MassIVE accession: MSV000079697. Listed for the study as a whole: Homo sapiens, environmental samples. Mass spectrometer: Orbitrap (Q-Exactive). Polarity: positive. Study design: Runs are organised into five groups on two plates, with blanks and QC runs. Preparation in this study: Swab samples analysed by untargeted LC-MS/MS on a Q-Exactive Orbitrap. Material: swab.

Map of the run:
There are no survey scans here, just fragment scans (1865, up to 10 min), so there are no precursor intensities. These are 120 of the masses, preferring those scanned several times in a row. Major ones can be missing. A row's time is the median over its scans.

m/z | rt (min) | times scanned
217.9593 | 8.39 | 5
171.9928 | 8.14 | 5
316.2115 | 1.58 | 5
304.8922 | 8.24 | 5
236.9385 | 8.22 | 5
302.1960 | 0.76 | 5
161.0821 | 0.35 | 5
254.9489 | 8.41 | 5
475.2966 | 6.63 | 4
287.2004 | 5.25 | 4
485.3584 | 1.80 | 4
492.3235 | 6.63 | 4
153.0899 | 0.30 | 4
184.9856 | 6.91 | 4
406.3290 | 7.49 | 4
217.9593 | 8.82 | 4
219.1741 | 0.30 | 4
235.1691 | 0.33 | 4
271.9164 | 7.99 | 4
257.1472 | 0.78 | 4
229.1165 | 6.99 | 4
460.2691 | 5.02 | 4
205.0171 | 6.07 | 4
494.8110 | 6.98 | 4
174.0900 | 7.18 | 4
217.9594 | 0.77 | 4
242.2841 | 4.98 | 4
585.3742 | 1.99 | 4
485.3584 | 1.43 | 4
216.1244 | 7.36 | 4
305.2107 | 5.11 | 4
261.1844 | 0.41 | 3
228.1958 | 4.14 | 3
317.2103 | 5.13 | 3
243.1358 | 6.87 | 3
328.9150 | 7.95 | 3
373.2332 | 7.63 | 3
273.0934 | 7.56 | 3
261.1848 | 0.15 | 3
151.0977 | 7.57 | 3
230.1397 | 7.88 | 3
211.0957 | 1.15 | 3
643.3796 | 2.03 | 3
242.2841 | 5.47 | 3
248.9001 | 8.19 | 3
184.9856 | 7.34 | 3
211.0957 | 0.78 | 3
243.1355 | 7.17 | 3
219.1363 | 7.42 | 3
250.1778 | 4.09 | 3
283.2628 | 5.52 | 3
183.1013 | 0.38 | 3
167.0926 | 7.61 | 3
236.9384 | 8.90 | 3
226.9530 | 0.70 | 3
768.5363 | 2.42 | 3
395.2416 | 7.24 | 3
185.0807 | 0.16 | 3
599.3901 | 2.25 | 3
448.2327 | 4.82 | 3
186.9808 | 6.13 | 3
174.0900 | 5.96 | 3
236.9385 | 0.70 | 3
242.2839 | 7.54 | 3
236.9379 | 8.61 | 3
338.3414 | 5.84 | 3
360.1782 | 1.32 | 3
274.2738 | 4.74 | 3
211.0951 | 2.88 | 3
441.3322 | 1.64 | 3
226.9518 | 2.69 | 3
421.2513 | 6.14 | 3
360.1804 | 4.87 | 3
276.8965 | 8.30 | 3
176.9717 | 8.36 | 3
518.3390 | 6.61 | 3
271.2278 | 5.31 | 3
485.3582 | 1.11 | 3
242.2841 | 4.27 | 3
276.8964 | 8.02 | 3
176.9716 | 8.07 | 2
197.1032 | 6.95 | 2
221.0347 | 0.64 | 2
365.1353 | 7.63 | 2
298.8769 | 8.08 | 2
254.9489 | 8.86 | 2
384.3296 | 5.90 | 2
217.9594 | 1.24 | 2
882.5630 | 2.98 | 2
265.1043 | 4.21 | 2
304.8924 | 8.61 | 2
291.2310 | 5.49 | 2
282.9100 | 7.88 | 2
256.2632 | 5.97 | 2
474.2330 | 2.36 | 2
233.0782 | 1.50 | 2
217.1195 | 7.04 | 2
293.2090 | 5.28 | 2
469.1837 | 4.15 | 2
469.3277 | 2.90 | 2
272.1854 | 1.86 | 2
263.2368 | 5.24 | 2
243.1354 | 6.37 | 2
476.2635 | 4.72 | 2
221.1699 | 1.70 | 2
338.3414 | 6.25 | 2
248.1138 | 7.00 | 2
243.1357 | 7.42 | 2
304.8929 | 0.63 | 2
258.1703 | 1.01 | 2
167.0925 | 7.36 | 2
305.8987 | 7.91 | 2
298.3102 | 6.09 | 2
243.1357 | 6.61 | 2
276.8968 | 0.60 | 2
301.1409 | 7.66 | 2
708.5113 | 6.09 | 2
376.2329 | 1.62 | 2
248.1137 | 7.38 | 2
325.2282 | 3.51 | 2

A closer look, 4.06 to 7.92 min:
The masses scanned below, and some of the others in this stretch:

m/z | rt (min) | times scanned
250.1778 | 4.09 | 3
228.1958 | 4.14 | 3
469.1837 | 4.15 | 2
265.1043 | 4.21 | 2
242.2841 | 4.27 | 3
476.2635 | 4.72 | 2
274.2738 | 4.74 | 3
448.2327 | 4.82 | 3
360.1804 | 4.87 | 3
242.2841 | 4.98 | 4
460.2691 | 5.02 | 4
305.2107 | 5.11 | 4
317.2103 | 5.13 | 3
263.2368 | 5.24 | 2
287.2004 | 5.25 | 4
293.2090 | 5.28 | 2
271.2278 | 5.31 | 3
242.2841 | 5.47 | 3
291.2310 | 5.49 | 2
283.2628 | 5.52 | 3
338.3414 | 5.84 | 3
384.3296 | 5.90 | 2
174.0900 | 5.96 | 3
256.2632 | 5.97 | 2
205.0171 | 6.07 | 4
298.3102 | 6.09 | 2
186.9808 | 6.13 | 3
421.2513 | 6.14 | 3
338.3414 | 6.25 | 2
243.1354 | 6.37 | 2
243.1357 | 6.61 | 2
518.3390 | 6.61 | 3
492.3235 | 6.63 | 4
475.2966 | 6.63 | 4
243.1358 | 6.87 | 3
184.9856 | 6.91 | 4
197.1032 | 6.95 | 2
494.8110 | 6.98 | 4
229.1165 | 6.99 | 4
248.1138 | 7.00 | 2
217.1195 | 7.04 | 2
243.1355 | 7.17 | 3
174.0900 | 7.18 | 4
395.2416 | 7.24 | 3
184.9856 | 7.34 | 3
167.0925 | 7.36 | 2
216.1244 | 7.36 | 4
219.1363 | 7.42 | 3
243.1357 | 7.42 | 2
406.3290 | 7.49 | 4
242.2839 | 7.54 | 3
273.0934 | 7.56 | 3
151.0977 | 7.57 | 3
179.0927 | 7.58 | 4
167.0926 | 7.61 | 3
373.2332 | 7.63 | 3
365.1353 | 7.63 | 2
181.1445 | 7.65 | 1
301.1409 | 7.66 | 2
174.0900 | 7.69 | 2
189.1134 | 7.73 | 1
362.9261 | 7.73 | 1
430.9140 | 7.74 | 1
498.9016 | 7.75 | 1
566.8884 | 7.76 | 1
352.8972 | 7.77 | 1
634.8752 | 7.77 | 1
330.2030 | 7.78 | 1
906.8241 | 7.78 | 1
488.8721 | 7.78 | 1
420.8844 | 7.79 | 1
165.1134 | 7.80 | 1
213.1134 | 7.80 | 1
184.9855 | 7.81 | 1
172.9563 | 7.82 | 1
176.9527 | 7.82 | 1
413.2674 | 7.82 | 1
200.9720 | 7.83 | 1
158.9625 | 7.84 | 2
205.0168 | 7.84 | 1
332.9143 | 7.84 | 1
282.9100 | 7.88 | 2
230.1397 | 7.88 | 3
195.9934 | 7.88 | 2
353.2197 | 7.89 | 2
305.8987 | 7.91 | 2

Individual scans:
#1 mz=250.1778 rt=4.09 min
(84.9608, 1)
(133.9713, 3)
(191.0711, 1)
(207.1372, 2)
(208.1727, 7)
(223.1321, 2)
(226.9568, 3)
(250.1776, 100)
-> Composition C13H25NNaO2+; not identified further. Another ion of the same compound would help confirm this.

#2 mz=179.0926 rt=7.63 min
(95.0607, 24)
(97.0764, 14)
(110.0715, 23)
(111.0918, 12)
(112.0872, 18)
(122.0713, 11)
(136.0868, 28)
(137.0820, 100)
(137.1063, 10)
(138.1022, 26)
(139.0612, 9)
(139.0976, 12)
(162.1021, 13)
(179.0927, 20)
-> Likely formula C8H10N4O ([M+H]+, ion C8H11N4O+).
Peaks: 95.0607 = C5H7N2+ (loss of C3H4N2O); 97.0764 = C5H9N2+ (loss of C3H2N2O); 110.0715 = C5H8N3+ (loss of C3H3NO); 111.0918 = C6H11N2+ (loss of C2N2O); 112.0872 = C5H10N3+ (loss of C3HNO); 122.0713 = C6H8N3+ (loss of C2H3NO); 136.0868 = C7H10N3+ (loss of HNCO); 137.0820 = C6H9N4+ (loss of C2H2O); 139.0612 = C5H7N4O+ (loss of C3H4); 179.0927 = precursor

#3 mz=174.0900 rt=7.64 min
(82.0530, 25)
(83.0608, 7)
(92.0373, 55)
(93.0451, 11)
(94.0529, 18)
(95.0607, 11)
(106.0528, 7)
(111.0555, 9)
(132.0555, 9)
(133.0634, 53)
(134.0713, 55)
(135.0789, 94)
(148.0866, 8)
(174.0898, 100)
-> Small ions: 134.0713 C7H8N3+, 132.0555 C7H6N3+. No formula scored well. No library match.

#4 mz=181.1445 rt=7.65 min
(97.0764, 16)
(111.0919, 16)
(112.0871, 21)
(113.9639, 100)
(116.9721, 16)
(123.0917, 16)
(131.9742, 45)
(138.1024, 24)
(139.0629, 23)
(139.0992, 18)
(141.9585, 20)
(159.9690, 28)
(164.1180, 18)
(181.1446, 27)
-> Tentative composition C9H17N4+. The call may need more than this one scan. Some main peaks are unassigned, so the spectrum may be mixed.

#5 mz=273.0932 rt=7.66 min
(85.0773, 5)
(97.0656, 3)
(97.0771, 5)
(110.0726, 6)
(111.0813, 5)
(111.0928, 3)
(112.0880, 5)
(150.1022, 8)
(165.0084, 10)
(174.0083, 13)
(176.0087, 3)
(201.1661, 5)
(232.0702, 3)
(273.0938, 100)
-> Small ions: 97.0656 C6H9O+. No formula scored well. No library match.

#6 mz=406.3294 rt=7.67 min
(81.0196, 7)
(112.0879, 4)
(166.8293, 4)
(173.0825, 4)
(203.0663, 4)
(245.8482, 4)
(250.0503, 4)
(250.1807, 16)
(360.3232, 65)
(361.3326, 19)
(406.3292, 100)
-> Tentative composition C23H45NNaO3+. This scan alone may not settle the call.
Peaks: 360.3232 = C22H43NNaO+ (loss of CH2O2); 406.3292 = precursor

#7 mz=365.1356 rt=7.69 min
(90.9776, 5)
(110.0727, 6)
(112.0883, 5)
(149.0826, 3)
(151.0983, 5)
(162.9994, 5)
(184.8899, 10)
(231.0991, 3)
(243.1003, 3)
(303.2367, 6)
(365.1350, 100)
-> Tentative composition C20H22NaO5+. This scan alone may not settle the call.

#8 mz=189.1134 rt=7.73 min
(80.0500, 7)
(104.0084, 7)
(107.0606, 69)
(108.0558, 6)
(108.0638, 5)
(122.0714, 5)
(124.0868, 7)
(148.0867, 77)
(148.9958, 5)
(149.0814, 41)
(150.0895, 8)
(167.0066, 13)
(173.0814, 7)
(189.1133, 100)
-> Tentative composition C10H13N4+.
Peaks: 80.0500 = C5H6N+; 107.0606 = C6H7N2+ (loss of C4H6N2); 108.0558 = C5H6N3+ (loss of C5H7N); 122.0714 = C6H8N3+ (loss of C4H5N); 124.0868 = C6H10N3+ (loss of C4H3N); 148.0867 = C8H10N3+ (loss of C2H3N); 150.0895 = C7H10N4+•; 189.1133 = precursor

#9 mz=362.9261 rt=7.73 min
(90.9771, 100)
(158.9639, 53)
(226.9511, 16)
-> Likely salt cluster ion.

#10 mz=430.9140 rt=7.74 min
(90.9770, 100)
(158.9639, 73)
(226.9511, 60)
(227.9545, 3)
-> Likely salt cluster ion.

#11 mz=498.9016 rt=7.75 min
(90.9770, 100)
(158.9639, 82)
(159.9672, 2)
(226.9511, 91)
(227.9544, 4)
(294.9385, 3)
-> Likely salt cluster ion.

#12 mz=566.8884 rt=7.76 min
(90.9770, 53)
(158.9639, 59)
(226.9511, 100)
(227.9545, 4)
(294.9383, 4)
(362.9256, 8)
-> Likely salt cluster ion.

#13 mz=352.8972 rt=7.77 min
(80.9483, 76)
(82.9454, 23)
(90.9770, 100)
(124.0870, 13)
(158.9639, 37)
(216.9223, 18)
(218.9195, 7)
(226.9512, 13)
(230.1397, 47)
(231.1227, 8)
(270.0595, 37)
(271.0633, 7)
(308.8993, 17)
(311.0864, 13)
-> Reads as salt cluster ion (C4H4O8ClNa6+).

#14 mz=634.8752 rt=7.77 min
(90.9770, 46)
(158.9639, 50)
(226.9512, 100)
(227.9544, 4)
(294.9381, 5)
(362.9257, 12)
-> Likely salt cluster ion.

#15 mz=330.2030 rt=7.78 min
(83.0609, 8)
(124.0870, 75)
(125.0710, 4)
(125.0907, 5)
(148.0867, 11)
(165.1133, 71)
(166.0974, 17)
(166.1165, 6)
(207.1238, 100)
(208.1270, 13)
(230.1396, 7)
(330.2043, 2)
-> Small ions: 166.0974 C8H12N3O+, 124.0870 C6H10N3+, 83.0609 C4H7N2+. No formula scored well. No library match.

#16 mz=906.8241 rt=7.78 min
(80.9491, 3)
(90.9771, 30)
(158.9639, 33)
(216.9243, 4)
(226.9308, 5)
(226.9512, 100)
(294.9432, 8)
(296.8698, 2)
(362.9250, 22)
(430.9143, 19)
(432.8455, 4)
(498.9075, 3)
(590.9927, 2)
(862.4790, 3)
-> Likely salt cluster ion. This scan alone may not settle the call.

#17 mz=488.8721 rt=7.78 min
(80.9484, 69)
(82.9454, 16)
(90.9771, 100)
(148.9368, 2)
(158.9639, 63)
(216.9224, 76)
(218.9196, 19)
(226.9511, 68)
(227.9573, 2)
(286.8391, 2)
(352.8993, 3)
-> Likely inorganic or metal-containing ion.

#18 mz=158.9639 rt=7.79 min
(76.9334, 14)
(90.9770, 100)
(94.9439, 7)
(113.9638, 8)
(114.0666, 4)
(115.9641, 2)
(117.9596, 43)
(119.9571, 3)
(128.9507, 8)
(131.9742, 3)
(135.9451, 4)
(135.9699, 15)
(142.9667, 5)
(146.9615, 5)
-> Likely salt cluster ion.

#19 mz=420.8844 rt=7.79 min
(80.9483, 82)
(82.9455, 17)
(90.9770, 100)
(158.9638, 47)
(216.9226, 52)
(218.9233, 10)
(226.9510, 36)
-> Likely inorganic or metal-containing ion.

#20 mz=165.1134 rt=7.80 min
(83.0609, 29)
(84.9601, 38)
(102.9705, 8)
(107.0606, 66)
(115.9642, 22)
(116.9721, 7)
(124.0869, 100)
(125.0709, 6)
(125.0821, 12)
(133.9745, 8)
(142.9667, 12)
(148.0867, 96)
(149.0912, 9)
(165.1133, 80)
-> Tentative composition C8H13N4+.
Peaks: 83.0609 = C4H7N2+ (loss of C4H6N2); 107.0606 = C6H7N2+ (loss of C2H6N2); 124.0869 = C6H10N3+ (loss of C2H3N); 125.0821 = C5H9N4+ (loss of C3H4); 148.0867 = C8H10N3+ (loss of NH3); 165.1133 = precursor

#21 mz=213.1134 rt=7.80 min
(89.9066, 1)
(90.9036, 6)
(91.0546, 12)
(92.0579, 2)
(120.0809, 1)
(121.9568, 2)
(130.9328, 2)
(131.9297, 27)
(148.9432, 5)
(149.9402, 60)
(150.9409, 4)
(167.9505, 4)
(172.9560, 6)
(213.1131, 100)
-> Likely inorganic or metal-containing ion.

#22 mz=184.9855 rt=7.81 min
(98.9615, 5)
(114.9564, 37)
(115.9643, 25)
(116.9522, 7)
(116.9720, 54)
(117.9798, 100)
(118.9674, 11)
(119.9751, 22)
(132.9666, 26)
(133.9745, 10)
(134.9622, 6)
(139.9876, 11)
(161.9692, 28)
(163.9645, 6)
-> Likely inorganic or metal-containing ion.

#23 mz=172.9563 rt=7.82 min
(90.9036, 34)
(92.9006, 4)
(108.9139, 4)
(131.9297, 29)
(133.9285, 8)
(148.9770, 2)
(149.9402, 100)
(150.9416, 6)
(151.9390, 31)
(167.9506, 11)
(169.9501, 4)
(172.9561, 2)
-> Likely inorganic or metal-containing ion.

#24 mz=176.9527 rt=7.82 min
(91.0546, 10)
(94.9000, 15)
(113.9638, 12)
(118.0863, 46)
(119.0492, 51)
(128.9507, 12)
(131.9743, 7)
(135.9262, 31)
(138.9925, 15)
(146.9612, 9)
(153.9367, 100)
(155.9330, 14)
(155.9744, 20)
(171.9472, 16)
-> Likely inorganic or metal-containing ion.

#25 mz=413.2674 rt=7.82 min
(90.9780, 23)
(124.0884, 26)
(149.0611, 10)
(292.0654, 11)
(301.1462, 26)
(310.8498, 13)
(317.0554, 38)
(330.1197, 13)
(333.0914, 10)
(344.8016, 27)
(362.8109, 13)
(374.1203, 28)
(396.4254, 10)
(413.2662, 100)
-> Tentative composition C24H38NaO4+. This scan alone may not settle the call. Some main peaks are unassigned, so the spectrum may be mixed.

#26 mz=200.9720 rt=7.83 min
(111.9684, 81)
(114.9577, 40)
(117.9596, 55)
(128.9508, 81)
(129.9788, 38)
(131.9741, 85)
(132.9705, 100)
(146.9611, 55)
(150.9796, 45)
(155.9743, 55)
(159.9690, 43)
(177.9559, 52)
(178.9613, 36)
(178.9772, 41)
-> Likely inorganic or metal-containing ion.

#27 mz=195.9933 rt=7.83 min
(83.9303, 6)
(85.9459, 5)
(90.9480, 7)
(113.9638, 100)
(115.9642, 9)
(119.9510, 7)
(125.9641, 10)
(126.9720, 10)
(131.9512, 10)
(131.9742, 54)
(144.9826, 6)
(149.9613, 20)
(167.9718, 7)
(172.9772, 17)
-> Likely inorganic or metal-containing ion.

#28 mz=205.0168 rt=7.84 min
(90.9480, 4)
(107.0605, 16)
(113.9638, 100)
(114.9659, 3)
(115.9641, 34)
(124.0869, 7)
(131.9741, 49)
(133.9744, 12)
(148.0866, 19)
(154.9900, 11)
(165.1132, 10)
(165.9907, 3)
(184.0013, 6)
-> Reads as iron adduct ion (FeC7H9N4+). This scan alone may not settle the call.

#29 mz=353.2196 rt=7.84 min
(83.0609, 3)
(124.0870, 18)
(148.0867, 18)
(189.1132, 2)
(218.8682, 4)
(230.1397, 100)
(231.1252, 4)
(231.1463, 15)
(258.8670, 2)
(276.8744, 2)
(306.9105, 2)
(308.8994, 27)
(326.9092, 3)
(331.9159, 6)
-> Reads as magnesium adduct ion (MgC13H35N3O4S+).

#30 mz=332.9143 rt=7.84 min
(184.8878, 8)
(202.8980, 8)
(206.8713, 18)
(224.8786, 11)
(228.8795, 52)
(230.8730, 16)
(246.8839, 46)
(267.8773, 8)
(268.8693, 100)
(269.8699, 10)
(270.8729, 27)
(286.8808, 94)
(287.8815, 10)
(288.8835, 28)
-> Likely inorganic or metal-containing ion.

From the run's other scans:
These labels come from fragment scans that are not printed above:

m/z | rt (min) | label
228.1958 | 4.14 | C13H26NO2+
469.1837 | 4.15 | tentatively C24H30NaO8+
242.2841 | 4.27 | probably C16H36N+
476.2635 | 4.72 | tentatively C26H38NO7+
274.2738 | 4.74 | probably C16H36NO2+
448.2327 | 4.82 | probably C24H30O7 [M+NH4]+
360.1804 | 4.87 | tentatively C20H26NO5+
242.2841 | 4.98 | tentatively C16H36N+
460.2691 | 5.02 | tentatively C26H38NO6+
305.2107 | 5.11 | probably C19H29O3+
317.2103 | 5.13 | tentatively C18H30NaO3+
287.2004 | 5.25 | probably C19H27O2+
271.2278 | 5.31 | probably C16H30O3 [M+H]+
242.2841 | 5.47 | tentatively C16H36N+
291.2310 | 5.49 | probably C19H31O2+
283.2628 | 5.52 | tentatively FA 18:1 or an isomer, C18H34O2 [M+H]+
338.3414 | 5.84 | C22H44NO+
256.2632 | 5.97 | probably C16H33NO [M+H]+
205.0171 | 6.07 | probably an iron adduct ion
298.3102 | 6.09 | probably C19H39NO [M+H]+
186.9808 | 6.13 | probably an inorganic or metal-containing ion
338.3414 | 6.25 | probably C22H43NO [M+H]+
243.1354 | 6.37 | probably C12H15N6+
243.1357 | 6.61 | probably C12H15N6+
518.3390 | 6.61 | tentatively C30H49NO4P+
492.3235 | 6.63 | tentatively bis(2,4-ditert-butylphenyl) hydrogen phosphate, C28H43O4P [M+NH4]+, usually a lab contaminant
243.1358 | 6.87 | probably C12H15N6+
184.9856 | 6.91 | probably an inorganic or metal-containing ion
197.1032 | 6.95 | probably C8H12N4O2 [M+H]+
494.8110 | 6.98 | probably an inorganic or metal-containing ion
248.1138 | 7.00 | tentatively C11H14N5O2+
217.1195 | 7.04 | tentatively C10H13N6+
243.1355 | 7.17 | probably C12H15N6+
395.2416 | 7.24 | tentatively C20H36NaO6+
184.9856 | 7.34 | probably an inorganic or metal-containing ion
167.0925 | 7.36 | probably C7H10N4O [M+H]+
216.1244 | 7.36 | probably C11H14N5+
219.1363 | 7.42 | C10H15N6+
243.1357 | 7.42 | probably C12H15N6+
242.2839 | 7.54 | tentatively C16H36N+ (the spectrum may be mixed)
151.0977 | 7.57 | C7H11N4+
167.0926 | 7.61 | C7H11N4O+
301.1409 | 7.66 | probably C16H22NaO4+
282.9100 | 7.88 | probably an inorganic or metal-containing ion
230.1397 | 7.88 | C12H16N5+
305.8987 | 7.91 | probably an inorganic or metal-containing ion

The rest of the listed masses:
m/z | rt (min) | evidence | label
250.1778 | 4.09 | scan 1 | probably C13H25NNaO2+
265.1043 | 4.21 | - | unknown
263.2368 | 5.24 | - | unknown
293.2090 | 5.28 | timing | probably [M+Na]+ of the molecule that gives 271.2278 (C16H30O3)
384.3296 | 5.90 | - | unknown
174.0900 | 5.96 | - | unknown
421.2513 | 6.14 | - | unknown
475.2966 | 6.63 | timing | probably [M+H]+ of the molecule that gives 492.3235 (C28H43O4P), usually a lab contaminant
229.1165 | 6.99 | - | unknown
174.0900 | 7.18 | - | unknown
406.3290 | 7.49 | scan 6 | tentatively C23H45NNaO3+
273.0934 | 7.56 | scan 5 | unknown
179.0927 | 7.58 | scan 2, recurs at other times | probably C8H10N4O [M+H]+ (perhaps background, or a peak's tail)
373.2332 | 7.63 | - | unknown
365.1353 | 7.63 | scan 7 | tentatively C20H22NaO5+
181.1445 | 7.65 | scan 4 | tentatively C9H17N4+ (the spectrum may be mixed)
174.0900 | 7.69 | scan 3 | unknown
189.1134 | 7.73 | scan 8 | tentatively C10H13N4+
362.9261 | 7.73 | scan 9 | probably a salt cluster ion
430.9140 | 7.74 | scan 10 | probably a salt cluster ion
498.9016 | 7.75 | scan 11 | probably a salt cluster ion
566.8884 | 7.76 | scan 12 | probably a salt cluster ion
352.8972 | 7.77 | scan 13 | probably a salt cluster ion
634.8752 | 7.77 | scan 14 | probably a salt cluster ion
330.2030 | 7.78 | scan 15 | unknown
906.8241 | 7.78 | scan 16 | probably a salt cluster ion
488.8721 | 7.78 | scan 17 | probably an inorganic or metal-containing ion
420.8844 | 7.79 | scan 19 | probably an inorganic or metal-containing ion
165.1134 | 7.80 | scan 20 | tentatively C8H13N4+
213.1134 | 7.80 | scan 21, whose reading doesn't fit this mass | unknown
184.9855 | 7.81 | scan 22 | probably an inorganic or metal-containing ion
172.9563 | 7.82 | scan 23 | probably an inorganic or metal-containing ion
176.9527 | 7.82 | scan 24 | probably an inorganic or metal-containing ion
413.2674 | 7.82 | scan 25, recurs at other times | tentatively C24H38NaO4+ (the spectrum may be mixed) (perhaps background, or a peak's tail)
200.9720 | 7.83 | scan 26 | probably an inorganic or metal-containing ion
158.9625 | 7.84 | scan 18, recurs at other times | probably a salt cluster ion (perhaps background, or a peak's tail)
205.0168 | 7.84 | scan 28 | probably an iron adduct ion
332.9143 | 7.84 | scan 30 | probably an inorganic or metal-containing ion
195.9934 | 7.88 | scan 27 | probably an inorganic or metal-containing ion
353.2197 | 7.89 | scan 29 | probably a magnesium adduct ion

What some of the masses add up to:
- At 5.31 min, 2 masses probably come from one molecule, C16H30O3: 271.2278 [M+H]+ and 293.2090 [M+Na]+.
- At 6.63 min, 2 masses probably come from one molecule, tentatively bis(2,4-ditert-butylphenyl) hydrogen phosphate (C28H43O4P), usually a lab contaminant: 492.3235 [M+NH4]+ and 475.2966 [M+H]+.